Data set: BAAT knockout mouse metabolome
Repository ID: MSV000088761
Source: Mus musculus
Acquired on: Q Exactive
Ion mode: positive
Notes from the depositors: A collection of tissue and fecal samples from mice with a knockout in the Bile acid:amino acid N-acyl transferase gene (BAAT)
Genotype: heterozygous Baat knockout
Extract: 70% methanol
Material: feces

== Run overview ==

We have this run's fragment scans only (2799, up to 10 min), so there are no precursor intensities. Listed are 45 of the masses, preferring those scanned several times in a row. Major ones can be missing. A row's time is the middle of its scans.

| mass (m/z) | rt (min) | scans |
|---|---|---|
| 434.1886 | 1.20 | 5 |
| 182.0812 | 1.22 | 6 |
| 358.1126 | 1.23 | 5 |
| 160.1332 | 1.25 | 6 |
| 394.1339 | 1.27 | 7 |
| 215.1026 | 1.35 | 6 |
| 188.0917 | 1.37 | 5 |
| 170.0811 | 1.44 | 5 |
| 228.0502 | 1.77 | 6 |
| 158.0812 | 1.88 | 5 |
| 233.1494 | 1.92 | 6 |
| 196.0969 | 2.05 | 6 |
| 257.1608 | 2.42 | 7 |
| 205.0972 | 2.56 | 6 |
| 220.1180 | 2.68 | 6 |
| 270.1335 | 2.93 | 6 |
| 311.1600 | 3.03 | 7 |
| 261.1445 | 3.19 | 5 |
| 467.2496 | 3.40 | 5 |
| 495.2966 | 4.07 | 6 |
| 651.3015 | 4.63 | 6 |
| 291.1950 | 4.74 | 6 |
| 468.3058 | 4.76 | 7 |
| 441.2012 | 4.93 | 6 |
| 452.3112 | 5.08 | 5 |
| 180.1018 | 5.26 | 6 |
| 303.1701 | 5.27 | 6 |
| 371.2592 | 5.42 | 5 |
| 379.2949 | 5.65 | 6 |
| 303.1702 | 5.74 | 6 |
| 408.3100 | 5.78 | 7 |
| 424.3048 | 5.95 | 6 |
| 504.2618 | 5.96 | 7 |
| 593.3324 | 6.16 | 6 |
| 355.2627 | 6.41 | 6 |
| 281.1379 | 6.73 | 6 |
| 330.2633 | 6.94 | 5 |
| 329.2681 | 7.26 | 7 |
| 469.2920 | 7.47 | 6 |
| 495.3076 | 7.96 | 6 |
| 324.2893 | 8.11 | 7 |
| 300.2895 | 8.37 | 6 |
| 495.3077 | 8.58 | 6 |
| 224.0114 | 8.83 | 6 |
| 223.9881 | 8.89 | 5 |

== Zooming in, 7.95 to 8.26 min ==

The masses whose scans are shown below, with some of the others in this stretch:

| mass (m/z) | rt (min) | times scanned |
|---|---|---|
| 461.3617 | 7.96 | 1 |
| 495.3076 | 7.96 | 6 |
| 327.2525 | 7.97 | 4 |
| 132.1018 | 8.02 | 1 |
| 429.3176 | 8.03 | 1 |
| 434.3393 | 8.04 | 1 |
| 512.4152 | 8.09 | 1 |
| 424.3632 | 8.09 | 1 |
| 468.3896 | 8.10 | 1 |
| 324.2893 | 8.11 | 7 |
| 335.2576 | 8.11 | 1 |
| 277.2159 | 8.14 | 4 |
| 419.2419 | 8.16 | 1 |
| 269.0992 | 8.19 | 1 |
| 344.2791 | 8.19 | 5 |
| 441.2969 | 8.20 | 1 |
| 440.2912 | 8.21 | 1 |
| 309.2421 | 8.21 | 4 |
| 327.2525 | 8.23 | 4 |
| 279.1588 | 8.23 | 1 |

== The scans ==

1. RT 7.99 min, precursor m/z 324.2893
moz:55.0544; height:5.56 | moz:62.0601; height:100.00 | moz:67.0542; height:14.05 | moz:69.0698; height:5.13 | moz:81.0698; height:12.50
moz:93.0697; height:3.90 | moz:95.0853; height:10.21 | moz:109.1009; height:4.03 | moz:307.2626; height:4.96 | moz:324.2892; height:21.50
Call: Fragments: 95.0853 C7H11+, 81.0698 C6H9+, 69.0698 C5H9+, 67.0542 C5H7+, 62.0601 C2H8NO+, 55.0544 C4H7+. [M+H]+ of NAE 18:2, C20H37NO2. Confidence 0.99.

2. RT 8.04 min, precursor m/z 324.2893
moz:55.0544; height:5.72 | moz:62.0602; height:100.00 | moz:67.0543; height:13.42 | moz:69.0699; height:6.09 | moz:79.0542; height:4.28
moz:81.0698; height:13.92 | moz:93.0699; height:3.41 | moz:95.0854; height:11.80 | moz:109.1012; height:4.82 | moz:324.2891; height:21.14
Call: Fragments: 95.0854 C7H11+, 81.0698 C6H9+, 69.0699 C5H9+, 67.0543 C5H7+, 62.0602 C2H8NO+, 55.0544 C4H7+. [M+H]+ of NAE 18:2, C20H37NO2. Confidence 0.99.

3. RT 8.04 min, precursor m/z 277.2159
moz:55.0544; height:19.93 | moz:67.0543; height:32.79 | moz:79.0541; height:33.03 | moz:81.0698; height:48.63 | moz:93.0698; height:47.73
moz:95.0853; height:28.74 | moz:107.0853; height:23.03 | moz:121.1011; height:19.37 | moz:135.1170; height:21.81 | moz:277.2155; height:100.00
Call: Peaks explained: 107.0853 C8H11+, 95.0853 C7H11+, 93.0698 C7H9+, 81.0698 C6H9+, 79.0541 C6H7+, 67.0543 C5H7+. Ion formula C18H29O2+; adduct and structure open. Confidence 1.00.

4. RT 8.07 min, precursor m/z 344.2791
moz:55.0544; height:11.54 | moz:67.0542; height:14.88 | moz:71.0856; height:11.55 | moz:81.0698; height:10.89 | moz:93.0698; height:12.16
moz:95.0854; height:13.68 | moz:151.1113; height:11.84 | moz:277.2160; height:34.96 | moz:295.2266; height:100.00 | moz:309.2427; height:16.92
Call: Peaks explained: 309.2427 C19H33O3+, 295.2266 C18H31O3+, 277.2160 C18H29O2+, 67.0542 C5H7+. Ion formula C19H38NO4+; adduct and structure open. Confidence 1.00.

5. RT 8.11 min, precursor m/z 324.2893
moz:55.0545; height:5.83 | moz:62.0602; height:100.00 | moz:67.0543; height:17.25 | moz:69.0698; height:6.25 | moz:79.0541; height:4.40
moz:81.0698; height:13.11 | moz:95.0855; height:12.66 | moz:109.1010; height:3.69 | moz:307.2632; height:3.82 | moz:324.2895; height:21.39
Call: Fragments: 81.0698 C6H9+, 67.0543 C5H7+, 62.0602 C2H8NO+. [M+H]+ of NAE 18:2, C20H37NO2. Confidence 0.99.

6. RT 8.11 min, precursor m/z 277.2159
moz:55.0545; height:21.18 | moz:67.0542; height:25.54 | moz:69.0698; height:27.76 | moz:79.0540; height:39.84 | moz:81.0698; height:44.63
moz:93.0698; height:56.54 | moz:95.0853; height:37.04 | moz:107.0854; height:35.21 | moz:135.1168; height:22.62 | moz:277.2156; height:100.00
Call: Fragment formulas: 95.0853 C7H11+, 93.0698 C7H9+, 81.0698 C6H9+, 79.0540 C6H7+. Ion formula C18H29O2+; adduct and structure open. Confidence 1.00.

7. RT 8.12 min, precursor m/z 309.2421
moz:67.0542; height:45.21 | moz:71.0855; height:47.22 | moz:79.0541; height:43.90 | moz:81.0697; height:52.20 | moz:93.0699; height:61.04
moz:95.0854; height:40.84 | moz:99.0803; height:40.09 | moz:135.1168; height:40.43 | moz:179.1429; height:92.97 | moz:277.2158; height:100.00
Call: Peaks explained: 277.2158 C18H29O2+, 179.1429 C12H19O+, 93.0699 C7H9+, 81.0697 C6H9+. Ion formula C19H33O3+; adduct and structure open. Confidence 1.00.

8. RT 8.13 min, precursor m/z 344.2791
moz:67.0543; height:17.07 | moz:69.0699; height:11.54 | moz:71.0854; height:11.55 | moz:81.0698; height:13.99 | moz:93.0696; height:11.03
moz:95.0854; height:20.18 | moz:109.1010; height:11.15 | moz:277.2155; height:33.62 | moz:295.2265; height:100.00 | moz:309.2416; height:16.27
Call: Assigned product ions: 295.2265 C18H31O3+, 277.2155 C18H29O2+. Ion formula C19H38NO4+; adduct and structure open. Confidence 1.00.

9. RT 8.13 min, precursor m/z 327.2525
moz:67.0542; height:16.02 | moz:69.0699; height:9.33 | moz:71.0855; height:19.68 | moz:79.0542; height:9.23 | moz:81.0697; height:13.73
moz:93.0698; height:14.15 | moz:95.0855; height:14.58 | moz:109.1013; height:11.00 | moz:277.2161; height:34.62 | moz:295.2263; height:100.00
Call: Assigned product ions: 295.2263 C18H31O3+, 277.2161 C18H29O2+, 71.0855 C5H11+. Ion C19H35O4+, likely [M+H]+ of C19H34O4; structure open. Confidence 0.99.

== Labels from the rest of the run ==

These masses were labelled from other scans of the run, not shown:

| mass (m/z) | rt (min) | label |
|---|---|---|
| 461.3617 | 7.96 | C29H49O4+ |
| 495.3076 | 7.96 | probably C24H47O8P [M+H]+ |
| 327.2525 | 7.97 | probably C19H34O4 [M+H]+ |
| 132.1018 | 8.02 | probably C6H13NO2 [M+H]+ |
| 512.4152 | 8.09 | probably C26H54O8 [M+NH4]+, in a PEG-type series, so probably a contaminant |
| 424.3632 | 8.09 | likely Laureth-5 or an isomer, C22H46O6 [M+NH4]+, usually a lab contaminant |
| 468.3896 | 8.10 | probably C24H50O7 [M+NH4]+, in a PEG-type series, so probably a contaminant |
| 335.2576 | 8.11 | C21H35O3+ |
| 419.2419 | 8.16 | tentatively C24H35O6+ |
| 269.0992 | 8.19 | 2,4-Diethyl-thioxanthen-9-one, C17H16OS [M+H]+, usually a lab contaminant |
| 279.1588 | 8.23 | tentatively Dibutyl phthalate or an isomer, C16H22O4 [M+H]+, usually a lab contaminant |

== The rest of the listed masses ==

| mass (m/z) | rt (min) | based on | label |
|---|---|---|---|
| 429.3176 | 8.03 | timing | probably [M+Na]+ of the molecule that gives 424.3632 (likely Laureth-5 or an isomer), usually a lab contaminant |
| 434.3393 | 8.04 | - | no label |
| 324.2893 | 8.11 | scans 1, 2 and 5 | NAE 18:2, C20H37NO2 [M+H]+ |
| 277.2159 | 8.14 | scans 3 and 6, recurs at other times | C18H29O2+ (perhaps background, or a peak's tail) |
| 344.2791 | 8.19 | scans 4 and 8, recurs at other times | C19H38NO4+ (perhaps background, or a peak's tail) |
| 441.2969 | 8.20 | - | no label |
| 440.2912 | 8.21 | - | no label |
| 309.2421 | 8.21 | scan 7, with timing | probably [M+H-H2O]+ of the molecule that gives 327.2525 (C19H34O4) |
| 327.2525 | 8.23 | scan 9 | probably C19H34O4 [M+H]+ |

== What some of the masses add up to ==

- At 8.09 min, 2 masses probably come from one molecule, likely Laureth-5 or an isomer (C22H46O6), usually a lab contaminant: 424.3632 [M+NH4]+ and 429.3176 [M+Na]+.
- At 8.23 min, 2 masses probably come from one molecule, C19H34O4: 327.2525 [M+H]+ and 309.2421 [M+H-H2O]+.